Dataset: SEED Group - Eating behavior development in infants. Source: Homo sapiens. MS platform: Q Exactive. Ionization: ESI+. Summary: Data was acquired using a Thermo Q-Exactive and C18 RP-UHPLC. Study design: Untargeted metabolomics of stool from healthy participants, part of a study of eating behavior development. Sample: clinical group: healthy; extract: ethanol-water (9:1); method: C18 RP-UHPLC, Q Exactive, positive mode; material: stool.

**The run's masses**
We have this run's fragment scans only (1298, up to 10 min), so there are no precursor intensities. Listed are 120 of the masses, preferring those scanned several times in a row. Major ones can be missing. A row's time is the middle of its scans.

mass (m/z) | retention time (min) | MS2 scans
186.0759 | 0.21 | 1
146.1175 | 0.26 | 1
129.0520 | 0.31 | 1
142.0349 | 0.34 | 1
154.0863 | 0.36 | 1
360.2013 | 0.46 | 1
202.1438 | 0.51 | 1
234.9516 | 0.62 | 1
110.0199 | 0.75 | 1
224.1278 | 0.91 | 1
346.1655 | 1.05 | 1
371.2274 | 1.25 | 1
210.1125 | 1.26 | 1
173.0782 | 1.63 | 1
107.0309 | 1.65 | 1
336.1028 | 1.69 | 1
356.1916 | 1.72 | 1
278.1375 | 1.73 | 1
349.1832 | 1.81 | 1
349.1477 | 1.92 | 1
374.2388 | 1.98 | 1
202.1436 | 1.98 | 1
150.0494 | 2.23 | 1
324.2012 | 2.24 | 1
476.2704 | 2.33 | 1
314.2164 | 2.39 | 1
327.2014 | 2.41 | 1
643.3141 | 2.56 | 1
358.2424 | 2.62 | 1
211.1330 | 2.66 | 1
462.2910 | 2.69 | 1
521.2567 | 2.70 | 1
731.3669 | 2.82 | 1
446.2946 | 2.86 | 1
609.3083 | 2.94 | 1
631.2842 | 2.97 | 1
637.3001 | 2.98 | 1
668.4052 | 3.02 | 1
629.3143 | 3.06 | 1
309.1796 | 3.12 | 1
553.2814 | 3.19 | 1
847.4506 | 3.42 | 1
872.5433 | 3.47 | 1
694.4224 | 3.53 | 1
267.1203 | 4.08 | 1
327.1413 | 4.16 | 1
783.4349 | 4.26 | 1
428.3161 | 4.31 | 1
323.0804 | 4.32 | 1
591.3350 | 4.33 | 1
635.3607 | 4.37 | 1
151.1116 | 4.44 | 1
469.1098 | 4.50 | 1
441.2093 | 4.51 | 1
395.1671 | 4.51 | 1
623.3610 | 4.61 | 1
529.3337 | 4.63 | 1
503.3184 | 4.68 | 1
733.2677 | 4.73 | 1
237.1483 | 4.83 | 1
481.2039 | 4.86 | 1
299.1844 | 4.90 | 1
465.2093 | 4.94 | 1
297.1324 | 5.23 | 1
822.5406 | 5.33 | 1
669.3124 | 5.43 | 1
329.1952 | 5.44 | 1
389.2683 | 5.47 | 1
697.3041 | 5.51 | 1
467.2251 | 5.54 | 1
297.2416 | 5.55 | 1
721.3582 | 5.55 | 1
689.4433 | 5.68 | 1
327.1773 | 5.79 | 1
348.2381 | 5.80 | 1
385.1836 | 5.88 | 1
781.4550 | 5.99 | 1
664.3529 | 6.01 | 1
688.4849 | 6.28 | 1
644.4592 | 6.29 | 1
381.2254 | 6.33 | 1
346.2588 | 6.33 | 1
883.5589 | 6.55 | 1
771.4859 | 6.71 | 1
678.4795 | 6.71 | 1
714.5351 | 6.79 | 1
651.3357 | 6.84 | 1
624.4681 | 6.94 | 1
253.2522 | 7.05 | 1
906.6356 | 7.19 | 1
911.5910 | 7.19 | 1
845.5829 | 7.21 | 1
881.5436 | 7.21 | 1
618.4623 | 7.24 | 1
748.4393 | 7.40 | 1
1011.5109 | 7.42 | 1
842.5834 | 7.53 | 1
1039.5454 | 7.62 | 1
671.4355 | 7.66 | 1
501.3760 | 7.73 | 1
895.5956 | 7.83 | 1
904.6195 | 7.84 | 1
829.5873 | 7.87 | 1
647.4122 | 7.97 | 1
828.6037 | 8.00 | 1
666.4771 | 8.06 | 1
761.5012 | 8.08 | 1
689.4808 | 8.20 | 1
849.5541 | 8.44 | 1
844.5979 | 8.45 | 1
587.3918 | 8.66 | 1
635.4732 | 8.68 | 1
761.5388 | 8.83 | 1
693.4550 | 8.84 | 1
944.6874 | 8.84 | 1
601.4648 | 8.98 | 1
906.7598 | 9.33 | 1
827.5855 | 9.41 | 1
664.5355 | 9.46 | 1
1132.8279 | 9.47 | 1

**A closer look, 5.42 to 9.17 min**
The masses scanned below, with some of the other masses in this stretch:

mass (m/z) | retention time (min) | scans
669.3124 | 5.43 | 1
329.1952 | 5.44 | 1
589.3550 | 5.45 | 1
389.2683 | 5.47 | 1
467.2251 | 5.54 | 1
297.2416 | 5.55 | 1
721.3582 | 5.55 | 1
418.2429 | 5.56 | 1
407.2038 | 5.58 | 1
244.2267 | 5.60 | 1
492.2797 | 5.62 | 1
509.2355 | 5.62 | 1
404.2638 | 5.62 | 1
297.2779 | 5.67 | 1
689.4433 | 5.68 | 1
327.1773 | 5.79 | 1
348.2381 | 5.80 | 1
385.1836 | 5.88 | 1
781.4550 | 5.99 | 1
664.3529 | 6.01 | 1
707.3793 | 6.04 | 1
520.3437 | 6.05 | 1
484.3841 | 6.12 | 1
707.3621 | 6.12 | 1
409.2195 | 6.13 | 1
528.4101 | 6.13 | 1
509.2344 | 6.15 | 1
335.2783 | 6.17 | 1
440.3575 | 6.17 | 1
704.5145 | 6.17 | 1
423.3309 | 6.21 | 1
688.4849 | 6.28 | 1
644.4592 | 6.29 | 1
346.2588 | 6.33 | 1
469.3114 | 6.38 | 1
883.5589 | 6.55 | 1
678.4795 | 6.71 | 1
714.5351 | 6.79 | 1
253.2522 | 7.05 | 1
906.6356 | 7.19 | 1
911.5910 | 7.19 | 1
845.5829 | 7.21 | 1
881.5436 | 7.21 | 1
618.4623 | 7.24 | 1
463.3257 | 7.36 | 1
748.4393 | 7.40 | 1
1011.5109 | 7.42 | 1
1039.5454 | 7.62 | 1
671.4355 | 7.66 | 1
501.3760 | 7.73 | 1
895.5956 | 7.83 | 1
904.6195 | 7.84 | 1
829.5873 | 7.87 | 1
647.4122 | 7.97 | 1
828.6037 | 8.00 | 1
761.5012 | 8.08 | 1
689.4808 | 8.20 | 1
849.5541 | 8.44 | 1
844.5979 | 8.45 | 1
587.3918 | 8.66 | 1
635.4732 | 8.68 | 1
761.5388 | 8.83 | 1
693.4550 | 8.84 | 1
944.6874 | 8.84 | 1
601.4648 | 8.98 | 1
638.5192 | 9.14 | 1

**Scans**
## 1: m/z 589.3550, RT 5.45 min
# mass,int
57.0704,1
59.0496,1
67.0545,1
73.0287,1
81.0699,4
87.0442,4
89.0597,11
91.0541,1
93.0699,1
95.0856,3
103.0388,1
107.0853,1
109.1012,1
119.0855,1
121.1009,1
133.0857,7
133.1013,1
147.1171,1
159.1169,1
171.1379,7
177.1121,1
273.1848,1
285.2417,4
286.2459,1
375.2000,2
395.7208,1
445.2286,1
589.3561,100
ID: By mass alone: 159.1169 C12H15+, 147.1171 C11H15+, 121.1009 C9H13+, 119.0855 C9H11+, 109.1012 C8H13+, 107.0853 C8H11+, 103.0388 C4H7O3+, 95.0856 C7H11+, 93.0699 C7H9+, 91.0541 C7H7+, 89.0597 C4H9O2+, 87.0442 C4H7O2+, 81.0699 C6H9+, 73.0287 C3H5O2+, 67.0545 C5H7+, 59.0496 C3H7O+, 57.0704 C4H9+. Possible markers: 89.0597 (polyethylene glycol unit). Formula candidates: C30H53O11+ 0.12. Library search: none.

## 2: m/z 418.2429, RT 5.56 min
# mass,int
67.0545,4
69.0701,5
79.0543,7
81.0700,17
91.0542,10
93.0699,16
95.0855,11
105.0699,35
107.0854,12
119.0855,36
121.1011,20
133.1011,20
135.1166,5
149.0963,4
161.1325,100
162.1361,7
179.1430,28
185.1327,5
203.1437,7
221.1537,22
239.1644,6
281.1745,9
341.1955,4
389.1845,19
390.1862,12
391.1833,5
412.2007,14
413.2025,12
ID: Ion C20H36NO8+, likely [M+NH4]+ of C20H32O8; structure open. Estimated probability 0.97.
Assigned peaks:
- m/z 341.1955 C18H29O6+ loss of C2H7NO2
- m/z 281.1745 C16H25O4+ loss of C4H11NO4
- m/z 239.1644 C14H23O3+ loss of C6H13NO5
- m/z 221.1537 C14H21O2+ loss of C6H15NO6
- m/z 203.1437 C14H19O+
- m/z 185.1327 C14H17+
- m/z 179.1430 C12H19O+
- m/z 161.1325 C12H17+
- m/z 149.0963 C10H13O+
- m/z 135.1166 C10H15+
- m/z 121.1011 C9H13+
- m/z 119.0855 C9H11+
- m/z 107.0854 C8H11+
- m/z 105.0699 C8H9+
- m/z 95.0855 C7H11+
- m/z 93.0699 C7H9+
- m/z 91.0542 C7H7+
- m/z 81.0700 C6H9+
- m/z 79.0543 C6H7+
- m/z 69.0701 C5H9+
- m/z 67.0545 C5H7+

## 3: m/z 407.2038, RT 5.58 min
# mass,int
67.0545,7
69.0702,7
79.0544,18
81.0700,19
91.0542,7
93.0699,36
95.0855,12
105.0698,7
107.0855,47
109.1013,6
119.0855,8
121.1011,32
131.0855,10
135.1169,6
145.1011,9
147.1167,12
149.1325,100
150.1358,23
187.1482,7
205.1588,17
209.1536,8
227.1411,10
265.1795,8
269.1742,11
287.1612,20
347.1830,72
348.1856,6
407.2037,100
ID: Ion C20H32NaO7+, likely [M+Na]+ of C20H32O7; structure open. Estimated probability 0.99.
Assigned peaks:
- m/z 407.2037 C20H32NaO7+ precursor
- m/z 347.1830 C18H28NaO5+ loss of C2H4O2
- m/z 287.1612 C16H24NaO3+ loss of C4H8O4
- m/z 265.1795 C16H25O3+ loss of C4H7NaO4
- m/z 227.1411 C14H20NaO+ loss of C6H12O6
- m/z 209.1536 C13H21O2+ loss of C7H11NaO5
- m/z 205.1588 C14H21O+
- m/z 187.1482 C14H19+
- m/z 149.1325 C11H17+
- m/z 147.1167 C11H15+
- m/z 145.1011 C11H13+
- m/z 135.1169 C10H15+
- m/z 131.0855 C10H11+
- m/z 121.1011 C9H13+
- m/z 119.0855 C9H11+
- m/z 109.1013 C8H13+
- m/z 107.0855 C8H11+
- m/z 105.0698 C8H9+
- m/z 95.0855 C7H11+
- m/z 93.0699 C7H9+
- m/z 91.0542 C7H7+
- m/z 81.0700 C6H9+
- m/z 79.0544 C6H7+
- m/z 69.0702 C5H9+
- m/z 67.0545 C5H7+

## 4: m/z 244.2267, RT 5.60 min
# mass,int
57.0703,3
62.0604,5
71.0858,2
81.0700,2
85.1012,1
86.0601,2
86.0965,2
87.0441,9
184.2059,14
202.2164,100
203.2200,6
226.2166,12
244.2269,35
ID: Ion C14H30NO2+, likely [M+H]+ of C14H29NO2; structure open. Estimated probability 0.99. Class: Carboxylic acids and derivatives.
Assigned peaks:
- m/z 244.2269 C14H30NO2+ precursor
- m/z 226.2166 C14H28NO+ loss of H2O
- m/z 202.2164 C12H28NO+ loss of C2H2O
- m/z 184.2059 C12H26N+ loss of C2H4O2
- m/z 87.0441 C4H7O2+ loss of C10H23N
- m/z 62.0604 C2H8NO+ loss of C12H22O
Structure candidates for C14H29NO2 [M+H]+, most likely first:
- CCCCCCCCCCN(CCO)C(C)=O (in silico) (21%)
- not listed (79%)

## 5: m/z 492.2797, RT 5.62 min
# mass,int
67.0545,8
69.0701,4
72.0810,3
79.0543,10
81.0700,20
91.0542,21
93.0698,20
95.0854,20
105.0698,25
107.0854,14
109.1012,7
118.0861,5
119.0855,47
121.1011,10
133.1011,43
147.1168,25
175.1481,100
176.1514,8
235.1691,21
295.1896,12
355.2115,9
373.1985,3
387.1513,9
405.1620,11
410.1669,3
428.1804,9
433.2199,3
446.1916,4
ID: The ion is C23H42NO10+. Estimated probability 0.97. Class: Carboxylic acids and derivatives.
Assigned peaks:
- m/z 355.2115 C19H31O6+ loss of C4H11NO4
- m/z 295.1896 C17H27O4+ loss of C6H15NO6
- m/z 235.1691 C15H23O2+
- m/z 175.1481 C13H19+
- m/z 147.1168 C11H15+
- m/z 121.1011 C9H13+
- m/z 119.0855 C9H11+
- m/z 109.1012 C8H13+
- m/z 107.0854 C8H11+
- m/z 105.0698 C8H9+
- m/z 95.0854 C7H11+
- m/z 93.0698 C7H9+
- m/z 91.0542 C7H7+
- m/z 81.0700 C6H9+
- m/z 79.0543 C6H7+
- m/z 67.0545 C5H7+

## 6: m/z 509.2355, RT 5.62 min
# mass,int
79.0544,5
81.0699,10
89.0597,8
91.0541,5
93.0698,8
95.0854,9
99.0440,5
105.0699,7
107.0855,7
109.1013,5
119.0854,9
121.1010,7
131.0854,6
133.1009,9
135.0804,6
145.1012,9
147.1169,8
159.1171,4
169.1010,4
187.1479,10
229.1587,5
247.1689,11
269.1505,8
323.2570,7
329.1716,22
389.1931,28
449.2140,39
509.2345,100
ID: Ion C24H38NaO10+, likely [M+Na]+ of C24H38O10; structure open. Estimated probability 0.92.
Assigned peaks:
- m/z 509.2345 C24H38NaO10+ precursor
- m/z 449.2140 C22H34NaO8+ loss of C2H4O2
- m/z 329.1716 C18H26NaO4+ loss of C6H12O6
- m/z 269.1505 C16H22NaO2+
- m/z 247.1689 C16H23O2+
- m/z 229.1587 C16H21O+
- m/z 187.1479 C14H19+
- m/z 169.1010 C13H13+
- m/z 159.1171 C12H15+
- m/z 147.1169 C11H15+
- m/z 145.1012 C11H13+
- m/z 135.0804 C9H11O+
- m/z 131.0854 C10H11+
- m/z 121.1010 C9H13+
- m/z 119.0854 C9H11+
- m/z 109.1013 C8H13+
- m/z 107.0855 C8H11+
- m/z 105.0699 C8H9+
- m/z 99.0440 C5H7O2+
- m/z 95.0854 C7H11+
- m/z 93.0698 C7H9+
- m/z 91.0541 C7H7+
- m/z 89.0597 C4H9O2+
- m/z 81.0699 C6H9+
- m/z 79.0544 C6H7+

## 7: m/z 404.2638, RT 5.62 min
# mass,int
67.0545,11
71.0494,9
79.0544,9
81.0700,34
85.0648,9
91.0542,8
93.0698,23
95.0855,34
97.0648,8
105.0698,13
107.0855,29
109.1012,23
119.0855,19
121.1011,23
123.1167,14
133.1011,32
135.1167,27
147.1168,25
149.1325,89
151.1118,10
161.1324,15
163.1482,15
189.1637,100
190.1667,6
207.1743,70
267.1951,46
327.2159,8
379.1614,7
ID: Ion C20H38NO7+, likely [M+NH4]+ of C20H34O7; structure open. Estimated probability 0.98.
Assigned peaks:
- m/z 327.2159 C18H31O5+ loss of C2H7NO2
- m/z 267.1951 C16H27O3+ loss of C4H11NO4
- m/z 207.1743 C14H23O+ loss of C6H15NO6
- m/z 189.1637 C14H21+
- m/z 163.1482 C12H19+
- m/z 161.1324 C12H17+
- m/z 151.1118 C10H15O+
- m/z 149.1325 C11H17+
- m/z 147.1168 C11H15+
- m/z 135.1167 C10H15+
- m/z 123.1167 C9H15+
- m/z 121.1011 C9H13+
- m/z 119.0855 C9H11+
- m/z 109.1012 C8H13+
- m/z 107.0855 C8H11+
- m/z 105.0698 C8H9+
- m/z 97.0648 C6H9O+
- m/z 95.0855 C7H11+
- m/z 93.0698 C7H9+
- m/z 91.0542 C7H7+
- m/z 85.0648 C5H9O+
- m/z 81.0700 C6H9+
- m/z 79.0544 C6H7+
- m/z 71.0494 C4H7O+
- m/z 67.0545 C5H7+

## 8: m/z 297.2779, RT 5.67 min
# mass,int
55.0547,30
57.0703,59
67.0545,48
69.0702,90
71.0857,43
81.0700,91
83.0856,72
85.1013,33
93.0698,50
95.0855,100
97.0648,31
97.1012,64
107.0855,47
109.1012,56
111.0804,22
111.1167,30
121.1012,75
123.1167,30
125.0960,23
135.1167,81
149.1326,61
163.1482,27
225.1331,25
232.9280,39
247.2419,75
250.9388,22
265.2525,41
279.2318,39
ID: A weak lead: FA 18:1 methyl ester, C19H36O2, [M+H]+. Estimated probability 0.64.
Assigned peaks:
- m/z 265.2525 C18H33O+ loss of CH4O
- m/z 247.2419 C18H31+
- m/z 163.1482 C12H19+
- m/z 149.1326 C11H17+
- m/z 135.1167 C10H15+
- m/z 125.0960 C8H13O+ loss of C11H24O
- m/z 123.1167 C9H15+ loss of C10H22O2
- m/z 121.1012 C9H13+
- m/z 111.1167 C8H15+ loss of C11H22O2
- m/z 111.0804 C7H11O+ loss of C12H26O
- m/z 109.1012 C8H13+ loss of C11H24O2
- m/z 107.0855 C8H11+
- m/z 97.1012 C7H13+
- m/z 97.0648 C6H9O+
- m/z 95.0855 C7H11+
- m/z 93.0698 C7H9+
- m/z 85.1013 C6H13+
- m/z 83.0856 C6H11+
- m/z 81.0700 C6H9+
- m/z 71.0857 C5H11+
- m/z 69.0702 C5H9+
- m/z 67.0545 C5H7+
- m/z 57.0703 C4H9+
- m/z 55.0547 C4H7+

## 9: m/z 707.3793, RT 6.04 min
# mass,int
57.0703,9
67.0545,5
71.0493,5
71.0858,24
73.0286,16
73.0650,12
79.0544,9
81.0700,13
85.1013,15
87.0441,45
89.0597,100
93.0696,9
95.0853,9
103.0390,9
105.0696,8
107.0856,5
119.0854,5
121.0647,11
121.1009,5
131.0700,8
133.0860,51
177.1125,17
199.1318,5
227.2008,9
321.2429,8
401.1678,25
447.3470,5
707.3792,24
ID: By mass alone: 105.0696 C8H9+, 103.0390 C4H7O3+, 95.0853 C7H11+, 93.0696 C7H9+, 89.0597 C4H9O2+, 87.0441 C4H7O2+, 85.1013 C6H13+, 81.0700 C6H9+, 79.0544 C6H7+, 73.0286 C3H5O2+, 71.0858 C5H11+, 57.0703 C4H9+. Possible markers: 89.0597 (polyethylene glycol unit). Formula candidates: C34H59O15+ 0.09. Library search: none.

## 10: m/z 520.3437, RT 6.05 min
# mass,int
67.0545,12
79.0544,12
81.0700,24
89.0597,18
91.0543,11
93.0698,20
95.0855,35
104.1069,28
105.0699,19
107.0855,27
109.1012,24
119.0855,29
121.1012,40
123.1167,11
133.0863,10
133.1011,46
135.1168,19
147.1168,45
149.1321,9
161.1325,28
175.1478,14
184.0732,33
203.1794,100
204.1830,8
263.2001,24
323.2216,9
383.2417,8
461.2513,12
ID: A weak lead: LPC 18:2, C26H50NO7P, [M+H]+. Estimated probability 0.56.
Assigned peaks:
- m/z 323.2216 C19H31O4+
- m/z 263.2001 C17H27O2+
- m/z 203.1794 C15H23+
- m/z 184.0732 C5H15NO4P+
- m/z 175.1478 C13H19+
- m/z 161.1325 C12H17+
- m/z 149.1321 C11H17+
- m/z 147.1168 C11H15+
- m/z 135.1168 C10H15+
- m/z 123.1167 C9H15+
- m/z 121.1012 C9H13+
- m/z 119.0855 C9H11+
- m/z 109.1012 C8H13+
- m/z 107.0855 C8H11+
- m/z 105.0699 C8H9+
- m/z 104.1069 C5H14NO+
- m/z 95.0855 C7H11+
- m/z 93.0698 C7H9+
- m/z 91.0543 C7H7+
- m/z 81.0700 C6H9+
- m/z 79.0544 C6H7+
- m/z 67.0545 C5H7+

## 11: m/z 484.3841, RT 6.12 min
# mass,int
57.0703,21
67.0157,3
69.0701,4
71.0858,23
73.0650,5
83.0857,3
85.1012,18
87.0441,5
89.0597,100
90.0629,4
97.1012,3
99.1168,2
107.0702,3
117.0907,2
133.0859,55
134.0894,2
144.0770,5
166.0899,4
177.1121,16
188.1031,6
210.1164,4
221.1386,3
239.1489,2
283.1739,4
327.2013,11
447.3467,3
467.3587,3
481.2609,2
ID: Tentatively CCCCCCCCCCOCCOCCOCCOCCOCCOCCOCCO or a related isomer (C24H50O8, [M+NH4]+). Estimated probability 0.66. Class: Organooxygen compounds.
Assigned peaks:
- m/z 327.2013 C14H31O8+ loss of C10H23N
- m/z 177.1121 C8H17O4+
- m/z 89.0597 C4H9O2+
- m/z 87.0441 C4H7O2+
- m/z 85.1012 C6H13+
- m/z 73.0650 C4H9O+
- m/z 71.0858 C5H11+
- m/z 69.0701 C5H9+
- m/z 57.0703 C4H9+

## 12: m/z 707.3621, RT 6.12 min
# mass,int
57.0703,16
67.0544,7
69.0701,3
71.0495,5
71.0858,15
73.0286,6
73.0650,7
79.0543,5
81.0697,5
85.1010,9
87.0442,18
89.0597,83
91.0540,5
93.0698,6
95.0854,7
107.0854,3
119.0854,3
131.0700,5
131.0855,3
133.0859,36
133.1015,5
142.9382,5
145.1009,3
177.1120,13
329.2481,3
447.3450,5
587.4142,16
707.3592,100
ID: By mass alone: 95.0854 C7H11+, 93.0698 C7H9+, 91.0540 C7H7+, 89.0597 C4H9O2+, 87.0442 C4H7O2+, 85.1010 C6H13+, 81.0697 C6H9+, 79.0543 C6H7+, 73.0286 C3H5O2+, 71.0858 C5H11+, 67.0544 C5H7+, 57.0703 C4H9+. Possible markers: 89.0597 (polyethylene glycol unit). Formula candidates: C37H55O13+ 0.28; C34H59O13S+ 0.09. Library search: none.

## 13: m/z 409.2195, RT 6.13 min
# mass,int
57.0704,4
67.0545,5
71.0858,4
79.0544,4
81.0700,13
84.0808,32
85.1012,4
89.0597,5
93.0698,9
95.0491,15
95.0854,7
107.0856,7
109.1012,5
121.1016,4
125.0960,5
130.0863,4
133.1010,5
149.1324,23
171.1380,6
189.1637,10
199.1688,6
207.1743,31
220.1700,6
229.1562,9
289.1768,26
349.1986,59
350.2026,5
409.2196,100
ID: Precursor loses C2H4O2 to 349.1986, C6H12O6 to 229.1562. By mass alone: 149.1324 C11H17+, 121.1016 C9H13+, 109.1012 C8H13+, 107.0856 C8H11+, 95.0854 C7H11+, 93.0698 C7H9+, 89.0597 C4H9O2+, 85.1012 C6H13+, 84.0808 C5H10N+, 81.0700 C6H9+, 79.0544 C6H7+, 71.0858 C5H11+, 67.0545 C5H7+, 57.0704 C4H9+. Possible markers: 84.0808 (lysine or pipecolate immonium). No confident formula. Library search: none.

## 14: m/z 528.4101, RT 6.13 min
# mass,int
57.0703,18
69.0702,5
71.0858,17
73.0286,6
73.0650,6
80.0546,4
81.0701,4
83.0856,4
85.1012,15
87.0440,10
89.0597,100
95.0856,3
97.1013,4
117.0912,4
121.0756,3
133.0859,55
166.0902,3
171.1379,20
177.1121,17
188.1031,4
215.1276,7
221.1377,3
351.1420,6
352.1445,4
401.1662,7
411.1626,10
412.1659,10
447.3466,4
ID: Tentatively CCCCCCCCCCOCCOCCOCCOCCOCCOCCOCCOCCO or a related isomer (C26H54O9, [M+NH4]+). Estimated probability 0.67. Class: Organooxygen compounds.
Assigned peaks:
- m/z 215.1276 C11H19O4+
- m/z 177.1121 C8H17O4+
- m/z 171.1379 C10H19O2+
- m/z 97.1013 C7H13+
- m/z 89.0597 C4H9O2+
- m/z 87.0440 C4H7O2+
- m/z 85.1012 C6H13+
- m/z 83.0856 C6H11+
- m/z 73.0650 C4H9O+
- m/z 73.0286 C3H5O2+
- m/z 71.0858 C5H11+
- m/z 69.0702 C5H9+
- m/z 57.0703 C4H9+

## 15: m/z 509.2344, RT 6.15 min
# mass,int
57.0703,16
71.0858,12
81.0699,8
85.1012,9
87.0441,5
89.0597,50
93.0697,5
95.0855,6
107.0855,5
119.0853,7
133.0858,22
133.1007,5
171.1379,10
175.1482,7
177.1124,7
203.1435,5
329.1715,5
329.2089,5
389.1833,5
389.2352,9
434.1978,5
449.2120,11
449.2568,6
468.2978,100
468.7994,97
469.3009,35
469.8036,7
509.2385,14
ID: Best ion formula, uncertain: C24H38NaO10+. A better scan would help confirm this. Some main peaks are unassigned, so the spectrum may be mixed.

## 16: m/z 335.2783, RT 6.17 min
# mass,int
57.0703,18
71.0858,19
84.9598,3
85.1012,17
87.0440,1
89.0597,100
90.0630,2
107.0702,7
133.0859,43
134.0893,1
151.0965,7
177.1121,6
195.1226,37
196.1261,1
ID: Tentatively 2-[2-[2-(2-decoxyethoxy)ethoxy]ethoxy]ethanol, CCCCCCCCCCOCCOCCOCCOCCO or a related isomer (C18H38O5, [M+H]+). Estimated probability 0.70. Class: Organooxygen compounds.
Assigned peaks:
- m/z 195.1226 C8H19O5+ loss of C10H20
- m/z 151.0965 C6H15O4+ loss of C12H24O
- m/z 107.0702 C4H11O3+
- m/z 85.1012 C6H13+
- m/z 71.0858 C5H11+
- m/z 57.0703 C4H9+

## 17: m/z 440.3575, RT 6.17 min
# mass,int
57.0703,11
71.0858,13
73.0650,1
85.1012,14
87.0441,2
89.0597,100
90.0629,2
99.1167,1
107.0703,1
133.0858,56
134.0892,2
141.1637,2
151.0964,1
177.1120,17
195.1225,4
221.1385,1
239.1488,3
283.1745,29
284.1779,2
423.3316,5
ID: Tentatively CCCCCCCCCCOCCOCCOCCOCCOCCOCCO or a related isomer (C22H46O7, [M+NH4]+). Estimated probability 0.63. Class: Organooxygen compounds.
Assigned peaks:
- m/z 423.3316 C22H47O7+ loss of NH3
- m/z 283.1745 C12H27O7+ loss of C10H23N
- m/z 177.1120 C8H17O4+
- m/z 89.0597 C4H9O2+
- m/z 85.1012 C6H13+
- m/z 71.0858 C5H11+
- m/z 57.0703 C4H9+

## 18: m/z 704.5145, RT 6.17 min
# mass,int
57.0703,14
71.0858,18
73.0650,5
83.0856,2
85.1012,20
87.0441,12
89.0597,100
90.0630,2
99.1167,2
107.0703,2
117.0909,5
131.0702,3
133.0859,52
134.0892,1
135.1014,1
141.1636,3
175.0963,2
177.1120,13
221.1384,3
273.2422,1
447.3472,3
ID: Tentatively CCCCCCCCCCOCCOCCOCCOCCOCCOCCOCCOCCOCCOCCOCCOCCO or a related isomer (C34H70O13, [M+NH4]+). Estimated probability 0.58. Class: Organooxygen compounds.
Assigned peaks:
- m/z 177.1120 C8H17O4+
- m/z 117.0909 C6H13O2+
- m/z 89.0597 C4H9O2+
- m/z 87.0441 C4H7O2+
- m/z 85.1012 C6H13+
- m/z 73.0650 C4H9O+
- m/z 71.0858 C5H11+
- m/z 57.0703 C4H9+

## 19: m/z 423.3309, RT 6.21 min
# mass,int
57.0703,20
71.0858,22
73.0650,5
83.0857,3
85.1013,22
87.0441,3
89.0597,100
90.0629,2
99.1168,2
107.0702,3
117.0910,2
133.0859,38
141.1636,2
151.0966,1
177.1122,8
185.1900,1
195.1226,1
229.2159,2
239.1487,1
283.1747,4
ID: Comes out with scan 17, and the two masses fit one molecule, C22H46O7, as [M+NH4]+ there and [M+H]+ here. Tentatively CCCCCCCCCCOCCOCCOCCOCCOCCOCCO or a related isomer (C22H46O7, [M+H]+). Estimated probability 0.60. Class: Organooxygen compounds.
Assigned peaks:
- m/z 177.1122 C8H17O4+
- m/z 89.0597 C4H9O2+
- m/z 85.1013 C6H13+
- m/z 73.0650 C4H9O+
- m/z 71.0858 C5H11+
- m/z 57.0703 C4H9+

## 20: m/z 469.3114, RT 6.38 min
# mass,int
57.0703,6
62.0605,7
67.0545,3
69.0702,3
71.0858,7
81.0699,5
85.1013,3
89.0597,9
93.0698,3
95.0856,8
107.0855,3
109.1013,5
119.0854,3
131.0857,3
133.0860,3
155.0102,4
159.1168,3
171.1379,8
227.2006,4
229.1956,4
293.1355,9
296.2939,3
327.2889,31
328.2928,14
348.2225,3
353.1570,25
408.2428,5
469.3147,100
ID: Best ion formula, uncertain: C22H47NO7P+. The selected precursor is its M+1 isotope peak. Estimated probability 0.58.

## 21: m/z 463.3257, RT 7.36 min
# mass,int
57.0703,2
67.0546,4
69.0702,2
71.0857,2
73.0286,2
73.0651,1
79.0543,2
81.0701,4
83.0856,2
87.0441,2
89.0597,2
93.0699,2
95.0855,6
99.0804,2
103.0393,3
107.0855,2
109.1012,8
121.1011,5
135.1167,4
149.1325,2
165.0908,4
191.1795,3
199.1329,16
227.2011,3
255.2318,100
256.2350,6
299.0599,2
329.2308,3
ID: Ion C24H47O8+, likely [M+H]+ of C24H46O8; structure open. This ion alone may not settle the call. Estimated probability 0.74.
Assigned peaks:
- m/z 255.2318 C16H31O2+
- m/z 199.1329 C11H19O3+
- m/z 121.1011 C9H13+
- m/z 109.1012 C8H13+
- m/z 95.0855 C7H11+
- m/z 67.0546 C5H7+

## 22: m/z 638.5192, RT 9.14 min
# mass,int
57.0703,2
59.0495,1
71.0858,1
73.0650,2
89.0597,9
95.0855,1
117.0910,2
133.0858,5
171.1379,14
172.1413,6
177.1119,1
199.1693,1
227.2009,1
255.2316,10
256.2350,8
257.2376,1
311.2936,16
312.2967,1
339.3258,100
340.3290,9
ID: Ion C34H72NO9+, likely [M+NH4]+ of C34H68O9; structure open. Estimated probability 0.79.
Assigned peaks:
- m/z 339.3258 C22H43O2+
- m/z 311.2936 C20H39O2+
- m/z 255.2316 C16H31O2+
- m/z 171.1379 C10H19O2+
Structure candidates for C34H68O9 [M+NH4]+, most likely first:
- CCCCCCCCCCCCCCCCCCCC(=O)OCCOCCOCCOCCOCCOCCOCCO (in silico) (19%)
- not listed (81%)

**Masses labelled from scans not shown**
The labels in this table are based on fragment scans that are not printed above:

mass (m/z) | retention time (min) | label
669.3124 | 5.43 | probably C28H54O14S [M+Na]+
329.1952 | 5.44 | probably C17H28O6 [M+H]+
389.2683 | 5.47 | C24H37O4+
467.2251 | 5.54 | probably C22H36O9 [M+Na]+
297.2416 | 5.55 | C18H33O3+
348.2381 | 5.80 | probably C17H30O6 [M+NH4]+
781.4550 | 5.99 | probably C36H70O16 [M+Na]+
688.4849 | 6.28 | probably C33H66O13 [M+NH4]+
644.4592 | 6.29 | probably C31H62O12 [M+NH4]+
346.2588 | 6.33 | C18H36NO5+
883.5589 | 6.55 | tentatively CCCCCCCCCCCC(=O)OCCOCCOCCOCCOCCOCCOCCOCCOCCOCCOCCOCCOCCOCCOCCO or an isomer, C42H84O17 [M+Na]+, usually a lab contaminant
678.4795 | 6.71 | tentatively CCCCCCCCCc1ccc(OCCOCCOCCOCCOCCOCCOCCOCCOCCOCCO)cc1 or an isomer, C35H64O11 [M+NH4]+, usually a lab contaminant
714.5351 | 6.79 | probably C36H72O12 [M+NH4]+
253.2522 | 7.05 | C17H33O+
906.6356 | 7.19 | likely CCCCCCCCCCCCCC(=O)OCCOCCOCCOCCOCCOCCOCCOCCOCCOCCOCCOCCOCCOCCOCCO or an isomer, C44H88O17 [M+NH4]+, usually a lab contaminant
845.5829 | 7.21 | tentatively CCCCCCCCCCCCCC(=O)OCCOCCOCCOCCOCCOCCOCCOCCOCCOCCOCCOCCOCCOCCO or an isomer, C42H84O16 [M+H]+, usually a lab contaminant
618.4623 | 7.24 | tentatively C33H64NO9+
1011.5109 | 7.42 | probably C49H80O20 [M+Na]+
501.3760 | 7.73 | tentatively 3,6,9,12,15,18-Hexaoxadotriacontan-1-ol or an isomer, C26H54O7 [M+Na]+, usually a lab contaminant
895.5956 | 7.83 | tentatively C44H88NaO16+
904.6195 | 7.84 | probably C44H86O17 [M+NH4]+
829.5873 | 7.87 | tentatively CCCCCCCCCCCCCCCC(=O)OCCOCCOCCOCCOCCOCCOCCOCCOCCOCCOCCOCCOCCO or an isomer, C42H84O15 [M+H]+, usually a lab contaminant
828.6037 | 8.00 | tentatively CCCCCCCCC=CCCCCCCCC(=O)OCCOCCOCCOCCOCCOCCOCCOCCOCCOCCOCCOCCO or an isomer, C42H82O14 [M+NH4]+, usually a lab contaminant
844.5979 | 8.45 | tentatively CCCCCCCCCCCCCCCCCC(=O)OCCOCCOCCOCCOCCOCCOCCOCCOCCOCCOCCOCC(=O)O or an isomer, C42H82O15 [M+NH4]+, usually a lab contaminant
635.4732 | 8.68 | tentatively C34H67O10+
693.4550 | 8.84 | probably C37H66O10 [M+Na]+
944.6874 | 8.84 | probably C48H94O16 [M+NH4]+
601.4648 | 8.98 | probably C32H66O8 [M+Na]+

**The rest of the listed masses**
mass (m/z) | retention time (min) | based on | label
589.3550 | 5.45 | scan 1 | unassigned
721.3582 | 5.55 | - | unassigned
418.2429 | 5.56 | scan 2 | probably C20H32O8 [M+NH4]+
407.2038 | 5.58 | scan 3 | probably C20H32O7 [M+Na]+
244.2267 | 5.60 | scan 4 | probably C14H29NO2 [M+H]+
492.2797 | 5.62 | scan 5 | C23H42NO10+
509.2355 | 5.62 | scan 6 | probably C24H38O10 [M+Na]+
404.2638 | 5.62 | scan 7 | probably C20H34O7 [M+NH4]+
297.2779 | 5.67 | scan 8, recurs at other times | tentatively FA 18:1 methyl ester, C19H36O2 [M+H]+ (perhaps background, or a peak's tail)
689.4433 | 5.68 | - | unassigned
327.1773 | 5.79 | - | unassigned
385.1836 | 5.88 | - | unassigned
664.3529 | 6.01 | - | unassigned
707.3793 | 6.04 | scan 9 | unassigned
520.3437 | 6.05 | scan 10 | tentatively LPC 18:2, C26H50NO7P [M+H]+
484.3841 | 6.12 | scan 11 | tentatively CCCCCCCCCCOCCOCCOCCOCCOCCOCCOCCO or an isomer, C24H50O8 [M+NH4]+, usually a lab contaminant
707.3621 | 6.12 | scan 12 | unassigned
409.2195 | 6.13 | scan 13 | unassigned
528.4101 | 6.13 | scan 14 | tentatively CCCCCCCCCCOCCOCCOCCOCCOCCOCCOCCOCCO or an isomer, C26H54O9 [M+NH4]+, usually a lab contaminant
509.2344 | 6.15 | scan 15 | tentatively C24H38NaO10+ (the spectrum may be mixed)
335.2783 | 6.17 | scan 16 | tentatively 2-[2-[2-(2-decoxyethoxy)ethoxy]ethoxy]ethanol or an isomer, C18H38O5 [M+H]+, usually a lab contaminant
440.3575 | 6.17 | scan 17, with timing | probably [M+NH4]+ of the molecule that gives 423.3309 (tentatively CCCCCCCCCCOCCOCCOCCOCCOCCOCCO or an isomer), usually a lab contaminant
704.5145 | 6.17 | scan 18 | tentatively CCCCCCCCCCOCCOCCOCCOCCOCCOCCOCCOCCOCCOCCOCCOCCO or an isomer, C34H70O13 [M+NH4]+, usually a lab contaminant
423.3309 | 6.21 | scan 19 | tentatively CCCCCCCCCCOCCOCCOCCOCCOCCOCCO or an isomer, C22H46O7 [M+H]+, usually a lab contaminant
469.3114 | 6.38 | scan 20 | perhaps an isotope peak of C22H47NO7P+
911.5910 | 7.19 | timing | probably [M+Na]+ of the molecule that gives 906.6356 (C44H88O17), usually a lab contaminant
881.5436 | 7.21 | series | probably a PEG-type polymer or detergent, in a series with steps of C2H4O
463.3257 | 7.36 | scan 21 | probably C24H46O8 [M+H]+
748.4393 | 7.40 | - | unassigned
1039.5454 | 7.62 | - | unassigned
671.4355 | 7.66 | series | probably a PEG-type polymer or detergent, in a series with steps of C2H4O
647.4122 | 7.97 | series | probably a PEG-type polymer or detergent, in a series with steps of C2H4O
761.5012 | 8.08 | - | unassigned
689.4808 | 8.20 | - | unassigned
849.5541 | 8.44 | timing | probably [M+Na]+ of the molecule that gives 844.5979 (C42H82O15), usually a lab contaminant
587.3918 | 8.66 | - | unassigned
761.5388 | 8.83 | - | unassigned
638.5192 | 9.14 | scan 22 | probably C34H68O9 [M+NH4]+

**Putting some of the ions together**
- At 6.21 min, 2 masses probably come from one molecule, tentatively CCCCCCCCCCOCCOCCOCCOCCOCCOCCO or an isomer (C22H46O7), usually a lab contaminant: 423.3309 [M+H]+ and 440.3575 [M+NH4]+.
- At 7.19 min, 2 masses probably come from one molecule, likely CCCCCCCCCCCCCC(=O)OCCOCCOCCOCCOCCOCCOCCOCCOCCOCCOCCOCCOCCOCCOCCO or an isomer (C44H88O17), usually a lab contaminant: 906.6356 [M+NH4]+ and 911.5910 [M+Na]+.
- At 8.45 min, 2 masses probably come from one molecule, tentatively CCCCCCCCCCCCCCCCCC(=O)OCCOCCOCCOCCOCCOCCOCCOCCOCCOCCOCCOCC(=O)O or an isomer (C42H82O15), usually a lab contaminant: 844.5979 [M+NH4]+ and 849.5541 [M+Na]+.